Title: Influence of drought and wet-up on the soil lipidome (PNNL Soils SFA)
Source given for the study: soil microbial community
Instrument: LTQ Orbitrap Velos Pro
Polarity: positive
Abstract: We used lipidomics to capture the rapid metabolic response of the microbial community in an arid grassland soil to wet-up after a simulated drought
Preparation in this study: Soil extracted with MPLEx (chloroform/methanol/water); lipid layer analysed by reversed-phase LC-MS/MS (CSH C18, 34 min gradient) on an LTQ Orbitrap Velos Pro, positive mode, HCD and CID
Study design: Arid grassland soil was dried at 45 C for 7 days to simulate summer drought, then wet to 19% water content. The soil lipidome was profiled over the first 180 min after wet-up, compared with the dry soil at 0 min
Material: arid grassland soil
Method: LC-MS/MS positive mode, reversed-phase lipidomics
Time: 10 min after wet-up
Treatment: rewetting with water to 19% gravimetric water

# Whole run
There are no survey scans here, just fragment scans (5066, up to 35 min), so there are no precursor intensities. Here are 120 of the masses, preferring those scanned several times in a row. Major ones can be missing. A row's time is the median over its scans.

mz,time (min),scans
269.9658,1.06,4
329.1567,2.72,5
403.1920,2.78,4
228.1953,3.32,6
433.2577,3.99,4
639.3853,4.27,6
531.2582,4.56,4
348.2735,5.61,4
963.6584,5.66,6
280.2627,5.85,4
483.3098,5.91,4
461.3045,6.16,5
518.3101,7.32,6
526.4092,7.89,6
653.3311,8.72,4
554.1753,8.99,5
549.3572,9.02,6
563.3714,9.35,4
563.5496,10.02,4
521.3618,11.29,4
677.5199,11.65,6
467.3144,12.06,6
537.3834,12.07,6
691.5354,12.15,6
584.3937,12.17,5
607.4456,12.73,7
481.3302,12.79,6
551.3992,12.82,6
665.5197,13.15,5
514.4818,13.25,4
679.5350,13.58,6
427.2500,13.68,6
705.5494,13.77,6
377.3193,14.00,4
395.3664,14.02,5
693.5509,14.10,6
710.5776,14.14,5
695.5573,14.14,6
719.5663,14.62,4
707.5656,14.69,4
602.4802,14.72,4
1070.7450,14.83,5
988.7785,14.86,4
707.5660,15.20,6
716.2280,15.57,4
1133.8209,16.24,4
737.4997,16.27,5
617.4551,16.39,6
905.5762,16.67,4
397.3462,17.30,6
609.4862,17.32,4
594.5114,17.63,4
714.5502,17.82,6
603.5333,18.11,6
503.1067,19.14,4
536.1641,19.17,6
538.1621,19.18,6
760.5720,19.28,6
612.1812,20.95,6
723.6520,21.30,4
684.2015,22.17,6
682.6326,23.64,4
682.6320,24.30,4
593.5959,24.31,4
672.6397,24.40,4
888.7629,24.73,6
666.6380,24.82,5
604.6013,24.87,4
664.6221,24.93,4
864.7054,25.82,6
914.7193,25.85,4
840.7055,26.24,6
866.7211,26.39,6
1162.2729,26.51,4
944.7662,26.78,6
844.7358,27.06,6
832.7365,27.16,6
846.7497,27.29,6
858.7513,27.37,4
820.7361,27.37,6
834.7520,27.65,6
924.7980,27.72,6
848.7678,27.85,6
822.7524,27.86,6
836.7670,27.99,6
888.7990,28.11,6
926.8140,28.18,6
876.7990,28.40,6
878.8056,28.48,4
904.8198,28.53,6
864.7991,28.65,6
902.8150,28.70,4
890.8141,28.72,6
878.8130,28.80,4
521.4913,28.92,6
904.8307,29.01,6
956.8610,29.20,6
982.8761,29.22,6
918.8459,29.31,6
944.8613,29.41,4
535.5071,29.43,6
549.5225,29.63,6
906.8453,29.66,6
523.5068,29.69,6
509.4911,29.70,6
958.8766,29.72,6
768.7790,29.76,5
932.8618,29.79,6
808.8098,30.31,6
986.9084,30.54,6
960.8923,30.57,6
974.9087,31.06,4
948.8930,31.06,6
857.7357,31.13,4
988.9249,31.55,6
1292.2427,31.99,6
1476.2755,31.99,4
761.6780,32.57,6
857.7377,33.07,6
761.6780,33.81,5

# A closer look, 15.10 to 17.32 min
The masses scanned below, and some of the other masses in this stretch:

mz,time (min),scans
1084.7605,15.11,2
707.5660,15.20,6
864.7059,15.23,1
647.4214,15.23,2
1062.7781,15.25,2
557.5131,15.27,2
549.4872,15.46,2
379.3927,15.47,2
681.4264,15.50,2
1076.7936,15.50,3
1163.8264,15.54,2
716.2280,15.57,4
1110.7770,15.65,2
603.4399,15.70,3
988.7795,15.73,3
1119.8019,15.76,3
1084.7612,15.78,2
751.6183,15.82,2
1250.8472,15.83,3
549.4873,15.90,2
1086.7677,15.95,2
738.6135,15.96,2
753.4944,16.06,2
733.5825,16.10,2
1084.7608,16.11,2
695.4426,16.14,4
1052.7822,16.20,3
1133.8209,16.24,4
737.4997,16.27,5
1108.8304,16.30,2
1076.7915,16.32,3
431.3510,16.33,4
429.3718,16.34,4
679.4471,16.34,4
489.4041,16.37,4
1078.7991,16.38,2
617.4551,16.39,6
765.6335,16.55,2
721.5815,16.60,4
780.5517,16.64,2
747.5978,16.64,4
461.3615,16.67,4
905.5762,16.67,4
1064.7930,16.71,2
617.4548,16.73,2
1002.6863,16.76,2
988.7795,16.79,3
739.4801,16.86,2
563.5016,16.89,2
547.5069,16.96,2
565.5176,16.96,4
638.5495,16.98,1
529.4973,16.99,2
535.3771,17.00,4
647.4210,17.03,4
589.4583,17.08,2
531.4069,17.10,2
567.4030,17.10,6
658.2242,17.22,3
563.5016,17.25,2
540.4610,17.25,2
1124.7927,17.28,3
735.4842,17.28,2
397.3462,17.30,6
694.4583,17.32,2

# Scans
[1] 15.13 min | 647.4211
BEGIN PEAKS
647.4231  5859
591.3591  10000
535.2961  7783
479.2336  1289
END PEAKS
Losses from the precursor: C4H8 to 591.3591. Formula candidates: C30H63O14+ 0.43.

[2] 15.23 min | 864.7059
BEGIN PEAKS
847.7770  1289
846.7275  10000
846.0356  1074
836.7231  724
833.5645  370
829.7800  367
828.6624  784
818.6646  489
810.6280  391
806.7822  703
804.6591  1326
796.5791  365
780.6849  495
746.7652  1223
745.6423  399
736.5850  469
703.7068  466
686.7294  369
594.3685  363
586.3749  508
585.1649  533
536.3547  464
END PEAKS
Best ion formula, uncertain: C55H94NO6+. Some main peaks are unassigned, so the spectrum may be mixed.

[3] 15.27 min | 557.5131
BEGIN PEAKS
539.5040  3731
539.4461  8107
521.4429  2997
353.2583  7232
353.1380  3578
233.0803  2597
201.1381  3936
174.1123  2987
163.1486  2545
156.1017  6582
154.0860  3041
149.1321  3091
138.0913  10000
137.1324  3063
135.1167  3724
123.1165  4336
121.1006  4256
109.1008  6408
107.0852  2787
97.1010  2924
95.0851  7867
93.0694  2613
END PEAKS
Best ion formula, uncertain: C34H69O5+. A better scan would help confirm this.

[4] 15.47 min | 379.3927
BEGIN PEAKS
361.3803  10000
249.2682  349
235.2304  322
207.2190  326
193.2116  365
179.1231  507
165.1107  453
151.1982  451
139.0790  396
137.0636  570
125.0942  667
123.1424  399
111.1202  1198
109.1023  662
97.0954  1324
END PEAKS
Best ion formula, uncertain: C26H51O+.

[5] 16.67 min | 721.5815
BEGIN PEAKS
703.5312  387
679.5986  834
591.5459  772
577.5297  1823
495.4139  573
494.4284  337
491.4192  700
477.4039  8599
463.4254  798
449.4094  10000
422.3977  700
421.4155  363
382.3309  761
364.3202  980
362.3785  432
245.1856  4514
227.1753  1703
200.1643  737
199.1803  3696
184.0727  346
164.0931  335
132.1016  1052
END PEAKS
Small ions: 132.1016 C6H14NO2+. Formula candidates: C39H82N2O7P+ 0.12.

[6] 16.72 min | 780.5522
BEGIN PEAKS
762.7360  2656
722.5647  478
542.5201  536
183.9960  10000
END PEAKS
Best ion formula, uncertain: C44H79NO8P+.

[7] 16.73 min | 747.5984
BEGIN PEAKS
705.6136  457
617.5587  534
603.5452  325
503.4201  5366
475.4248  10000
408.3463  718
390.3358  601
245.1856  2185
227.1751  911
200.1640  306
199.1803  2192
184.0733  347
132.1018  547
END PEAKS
Formula candidates: C41H84N2O7P+ 0.68. If right, neutral C41H83N2O7P, [M+H]+. Assuming C41H84N2O7P+: fragments: 617.5587 C39H73N2O3+, 503.4201 C29H60O4P+, 475.4248 C28H60O3P+, 408.3463 C25H46NO3+, 390.3358 C25H44NO2+, 245.1856 C12H25N2O3+, 227.1751 C12H23N2O2+, 199.1803 C11H23N2O+, 132.1018 C6H14NO2+.

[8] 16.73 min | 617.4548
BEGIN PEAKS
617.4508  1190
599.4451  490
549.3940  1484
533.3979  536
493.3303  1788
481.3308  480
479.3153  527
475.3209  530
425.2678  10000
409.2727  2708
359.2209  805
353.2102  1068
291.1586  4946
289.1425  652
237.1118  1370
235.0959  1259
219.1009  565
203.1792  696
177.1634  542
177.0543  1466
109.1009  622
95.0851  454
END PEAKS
Losses from the precursor: C5H8 to 549.3940. Formula candidates: C41H61O4+ 0.87. If right, neutral C41H60O4, [M+H]+. Assuming C41H61O4+: fragments: 599.4451 C41H59O3+, 549.3940 C36H53O4+, 533.3979 C36H53O3+, 493.3303 C32H45O4+, 481.3308 C31H45O4+, 479.3153 C31H43O4+, 475.3209 C32H43O3+, 425.2678 C27H37O4+, 409.2727 C27H37O3+, 359.2209 C22H31O4+, 353.2102 C23H29O3+, 291.1586 C17H23O4+, 289.1425 C17H21O4+, 237.1118 C13H17O4+, 235.0959 C13H15O4+, 219.1009 C13H15O3+, 203.1792 C15H23+, 177.1634 C13H21+, 177.0543 C10H9O3+, 109.1009 C8H13+, 95.0851 C7H11+.

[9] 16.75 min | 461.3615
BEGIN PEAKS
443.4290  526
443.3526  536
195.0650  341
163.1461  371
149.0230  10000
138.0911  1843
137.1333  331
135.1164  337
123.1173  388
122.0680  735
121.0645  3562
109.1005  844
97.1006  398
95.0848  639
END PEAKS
Ion C29H49O4+, likely [M+H]+ of C29H48O4; structure open.
Assigned peaks: 443.3526 C29H47O3+ | 149.0230 C8H5O3+ | 121.0645 C8H9O+ | 109.1005 C8H13+ | 95.0848 C7H11+

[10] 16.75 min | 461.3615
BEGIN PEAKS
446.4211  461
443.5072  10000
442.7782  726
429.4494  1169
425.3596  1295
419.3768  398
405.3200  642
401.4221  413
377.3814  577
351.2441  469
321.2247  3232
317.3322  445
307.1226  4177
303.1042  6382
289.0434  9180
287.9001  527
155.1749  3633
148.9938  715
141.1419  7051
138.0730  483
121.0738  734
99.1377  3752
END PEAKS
Ion formula C29H49O4+; adduct and structure open. A better scan would help confirm this. Some main peaks are unassigned, so the spectrum may be mixed.

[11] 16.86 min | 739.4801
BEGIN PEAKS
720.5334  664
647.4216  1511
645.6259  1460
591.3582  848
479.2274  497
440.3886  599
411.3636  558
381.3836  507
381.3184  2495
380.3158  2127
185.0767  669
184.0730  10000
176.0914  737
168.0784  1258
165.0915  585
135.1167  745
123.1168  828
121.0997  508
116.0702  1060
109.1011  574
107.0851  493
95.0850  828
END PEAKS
Small ions: 135.1167 C10H15+, 123.1168 C9H15+, 116.0702 C5H10NO2+, 109.1011 C8H13+, 95.0850 C7H11+.

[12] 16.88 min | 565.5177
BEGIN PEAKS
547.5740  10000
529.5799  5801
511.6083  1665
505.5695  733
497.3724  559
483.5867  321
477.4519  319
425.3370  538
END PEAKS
Ion formula C36H69O4+; adduct and structure open. A better scan would help confirm this. Some main peaks are unassigned, so the spectrum may be mixed.

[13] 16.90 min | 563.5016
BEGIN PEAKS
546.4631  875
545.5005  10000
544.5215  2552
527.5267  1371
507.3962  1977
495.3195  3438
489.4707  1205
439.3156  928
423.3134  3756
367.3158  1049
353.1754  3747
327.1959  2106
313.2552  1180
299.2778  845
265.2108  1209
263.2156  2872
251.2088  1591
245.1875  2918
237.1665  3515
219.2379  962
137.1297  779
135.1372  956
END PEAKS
Ion formula C36H67O4+; adduct and structure open. A better scan would help confirm this. Some main peaks are unassigned, so the spectrum may be mixed.

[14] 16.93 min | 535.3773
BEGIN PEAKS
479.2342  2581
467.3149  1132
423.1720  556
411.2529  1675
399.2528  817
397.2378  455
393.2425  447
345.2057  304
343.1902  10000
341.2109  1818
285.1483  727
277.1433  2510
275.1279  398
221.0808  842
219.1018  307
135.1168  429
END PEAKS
Best ion formula, uncertain: C35H51O4+. Likely class: Prenol lipids.
Assigned peaks: 467.3149 C30H43O4+ | 411.2529 C26H35O4+ | 399.2528 C25H35O4+ | 397.2378 C25H33O4+ | 393.2425 C26H33O3+ | 343.1902 C21H27O4+ | 341.2109 C22H29O3+ | 285.1483 C18H21O3+ | 277.1433 C16H21O4+ | 221.0808 C12H13O4+ | 135.1168 C10H15+

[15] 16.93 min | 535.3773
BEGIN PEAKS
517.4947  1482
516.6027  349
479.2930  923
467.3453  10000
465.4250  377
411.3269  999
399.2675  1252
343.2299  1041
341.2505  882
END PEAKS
Best ion formula, uncertain: C35H51O4+. A better scan would help confirm this. Some main peaks are unassigned, so the spectrum may be mixed.

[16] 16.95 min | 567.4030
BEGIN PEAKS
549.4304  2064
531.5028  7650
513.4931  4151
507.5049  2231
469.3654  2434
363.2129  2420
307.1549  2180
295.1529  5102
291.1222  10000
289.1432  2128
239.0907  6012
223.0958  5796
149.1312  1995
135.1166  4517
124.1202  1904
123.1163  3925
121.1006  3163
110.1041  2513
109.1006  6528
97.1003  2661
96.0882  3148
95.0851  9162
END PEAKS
Small ions: 135.1166 C10H15+, 123.1163 C9H15+, 121.1006 C9H13+, 109.1006 C8H13+, 97.1003 C7H13+, 95.0851 C7H11+.

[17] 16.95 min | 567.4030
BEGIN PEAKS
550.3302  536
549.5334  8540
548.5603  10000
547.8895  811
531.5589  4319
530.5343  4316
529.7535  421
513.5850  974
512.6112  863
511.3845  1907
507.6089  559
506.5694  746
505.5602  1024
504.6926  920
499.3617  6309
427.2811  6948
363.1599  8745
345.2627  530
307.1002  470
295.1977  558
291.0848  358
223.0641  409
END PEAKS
Ion formula C36H55O5+; adduct and structure open. A better scan would help confirm this. Some main peaks are unassigned, so the spectrum may be mixed.

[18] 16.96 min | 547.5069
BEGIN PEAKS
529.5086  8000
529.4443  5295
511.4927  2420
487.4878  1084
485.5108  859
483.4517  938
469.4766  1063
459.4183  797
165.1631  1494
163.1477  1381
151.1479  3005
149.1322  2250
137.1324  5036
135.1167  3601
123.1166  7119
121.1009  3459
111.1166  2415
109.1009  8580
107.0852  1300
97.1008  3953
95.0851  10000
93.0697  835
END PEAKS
Losses from the precursor: C2H4O2 to 487.4878. Small ions: 165.1631 C12H21+, 163.1477 C12H19+, 151.1479 C11H19+, 149.1322 C11H17+, 137.1324 C10H17+, 135.1167 C10H15+, 123.1166 C9H15+, 121.1009 C9H13+, 111.1166 C8H15+, 109.1009 C8H13+, 107.0852 C8H11+, 97.1008 C7H13+, 95.0851 C7H11+, 93.0697 C7H9+.

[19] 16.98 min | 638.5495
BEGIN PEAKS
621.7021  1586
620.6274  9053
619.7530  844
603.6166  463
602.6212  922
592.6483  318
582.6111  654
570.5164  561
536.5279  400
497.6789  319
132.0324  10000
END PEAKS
Likely inorganic or metal-containing ion.

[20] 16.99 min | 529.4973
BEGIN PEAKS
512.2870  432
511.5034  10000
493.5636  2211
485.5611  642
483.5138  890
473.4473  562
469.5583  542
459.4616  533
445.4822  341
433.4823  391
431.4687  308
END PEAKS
Best ion formula, uncertain: C36H65O2+. A better scan would help confirm this. Some main peaks are unassigned, so the spectrum may be mixed.

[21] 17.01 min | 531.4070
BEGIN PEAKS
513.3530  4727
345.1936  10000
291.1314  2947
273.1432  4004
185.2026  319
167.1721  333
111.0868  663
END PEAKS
Best ion formula, uncertain: C30H59O5S+. A better scan would help confirm this. Some main peaks are unassigned, so the spectrum may be mixed.

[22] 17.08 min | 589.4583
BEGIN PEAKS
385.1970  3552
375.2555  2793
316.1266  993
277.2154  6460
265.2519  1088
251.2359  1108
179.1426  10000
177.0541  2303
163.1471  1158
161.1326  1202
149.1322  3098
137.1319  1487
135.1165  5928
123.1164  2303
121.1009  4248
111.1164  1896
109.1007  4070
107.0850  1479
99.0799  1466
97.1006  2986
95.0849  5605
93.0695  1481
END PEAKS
Small ions: 163.1471 C12H19+, 161.1326 C12H17+, 149.1322 C11H17+, 137.1319 C10H17+, 135.1165 C10H15+, 123.1164 C9H15+, 121.1009 C9H13+, 111.1164 C8H15+, 109.1007 C8H13+, 107.0850 C8H11+, 97.1006 C7H13+, 95.0849 C7H11+, 93.0695 C7H9+. Formula candidates: C40H61O3+ 0.33.

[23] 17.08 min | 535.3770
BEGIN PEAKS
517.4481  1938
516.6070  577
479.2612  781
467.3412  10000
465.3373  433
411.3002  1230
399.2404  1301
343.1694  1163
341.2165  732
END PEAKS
Best ion formula, uncertain: C35H51O4+. A better scan would help confirm this. Some main peaks are unassigned, so the spectrum may be mixed.

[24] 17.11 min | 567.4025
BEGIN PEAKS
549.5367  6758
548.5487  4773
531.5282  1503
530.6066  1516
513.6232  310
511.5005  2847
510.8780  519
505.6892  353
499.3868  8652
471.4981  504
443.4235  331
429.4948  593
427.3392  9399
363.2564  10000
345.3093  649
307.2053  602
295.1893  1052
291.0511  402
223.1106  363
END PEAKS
Ion formula C36H55O5+; adduct and structure open. A better scan would help confirm this.

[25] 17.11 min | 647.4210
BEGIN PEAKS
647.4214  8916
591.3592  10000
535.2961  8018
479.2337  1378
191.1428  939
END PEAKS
Losses from the precursor: C4H8 to 591.3592. Formula candidates: C31H59N4O10+ 0.13.

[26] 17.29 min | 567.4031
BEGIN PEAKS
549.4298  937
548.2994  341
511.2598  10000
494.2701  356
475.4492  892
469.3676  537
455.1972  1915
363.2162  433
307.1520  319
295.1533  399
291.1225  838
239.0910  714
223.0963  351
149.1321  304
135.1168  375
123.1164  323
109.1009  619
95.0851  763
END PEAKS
Ion C36H55O5+, likely [M+H]+ of C36H54O5; structure open.

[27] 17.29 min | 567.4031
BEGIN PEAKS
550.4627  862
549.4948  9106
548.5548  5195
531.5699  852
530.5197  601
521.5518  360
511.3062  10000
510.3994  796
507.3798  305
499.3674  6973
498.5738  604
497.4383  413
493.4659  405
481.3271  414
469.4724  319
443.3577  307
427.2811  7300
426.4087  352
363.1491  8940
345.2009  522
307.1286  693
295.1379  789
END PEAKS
Ion formula C36H55O5+; adduct and structure open. A better scan would help confirm this. Some main peaks are unassigned, so the spectrum may be mixed.

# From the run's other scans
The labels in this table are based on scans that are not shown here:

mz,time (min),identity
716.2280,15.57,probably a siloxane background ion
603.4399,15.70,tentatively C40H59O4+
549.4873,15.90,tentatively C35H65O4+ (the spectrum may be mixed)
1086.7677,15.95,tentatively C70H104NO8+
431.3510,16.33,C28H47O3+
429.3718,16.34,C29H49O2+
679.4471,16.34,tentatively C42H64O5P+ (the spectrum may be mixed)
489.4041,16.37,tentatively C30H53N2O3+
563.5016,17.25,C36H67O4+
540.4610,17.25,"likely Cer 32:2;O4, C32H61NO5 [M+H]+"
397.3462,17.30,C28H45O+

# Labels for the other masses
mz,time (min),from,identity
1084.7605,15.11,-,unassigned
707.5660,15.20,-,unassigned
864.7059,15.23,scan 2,tentatively C55H94NO6+ (the spectrum may be mixed)
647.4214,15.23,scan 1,unassigned
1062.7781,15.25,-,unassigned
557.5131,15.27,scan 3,tentatively C34H69O5+
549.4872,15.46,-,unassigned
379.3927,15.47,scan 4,tentatively C26H51O+
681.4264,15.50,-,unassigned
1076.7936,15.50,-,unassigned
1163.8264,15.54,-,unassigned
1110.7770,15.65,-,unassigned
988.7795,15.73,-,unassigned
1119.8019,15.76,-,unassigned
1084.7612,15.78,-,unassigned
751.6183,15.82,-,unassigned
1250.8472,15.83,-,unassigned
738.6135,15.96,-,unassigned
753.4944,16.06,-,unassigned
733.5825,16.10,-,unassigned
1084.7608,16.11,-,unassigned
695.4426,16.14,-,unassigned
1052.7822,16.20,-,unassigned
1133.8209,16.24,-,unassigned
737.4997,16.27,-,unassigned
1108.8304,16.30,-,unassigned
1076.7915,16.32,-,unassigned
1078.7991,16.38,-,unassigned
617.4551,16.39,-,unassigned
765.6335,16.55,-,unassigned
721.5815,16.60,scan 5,unassigned
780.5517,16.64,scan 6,tentatively C44H79NO8P+
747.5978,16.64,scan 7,unassigned
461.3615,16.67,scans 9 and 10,probably C29H48O4 [M+H]+
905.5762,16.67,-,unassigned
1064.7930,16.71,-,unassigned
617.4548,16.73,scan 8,unassigned
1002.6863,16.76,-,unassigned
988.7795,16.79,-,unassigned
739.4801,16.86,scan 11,unassigned
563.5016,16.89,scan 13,probably C36H67O4+ (the spectrum may be mixed)
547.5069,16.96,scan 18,unassigned
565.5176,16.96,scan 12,probably C36H69O4+ (the spectrum may be mixed)
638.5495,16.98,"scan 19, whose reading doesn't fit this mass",unassigned
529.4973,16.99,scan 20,tentatively C36H65O2+ (the spectrum may be mixed)
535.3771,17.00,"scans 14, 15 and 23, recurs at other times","tentatively C35H51O4+ (perhaps background, or a peak's tail)"
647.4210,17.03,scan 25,unassigned
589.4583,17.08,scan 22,unassigned
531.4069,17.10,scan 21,tentatively C30H59O5S+ (the spectrum may be mixed)
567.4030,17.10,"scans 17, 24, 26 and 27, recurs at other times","probably C36H54O5 [M+H]+ (perhaps background, or a peak's tail)"
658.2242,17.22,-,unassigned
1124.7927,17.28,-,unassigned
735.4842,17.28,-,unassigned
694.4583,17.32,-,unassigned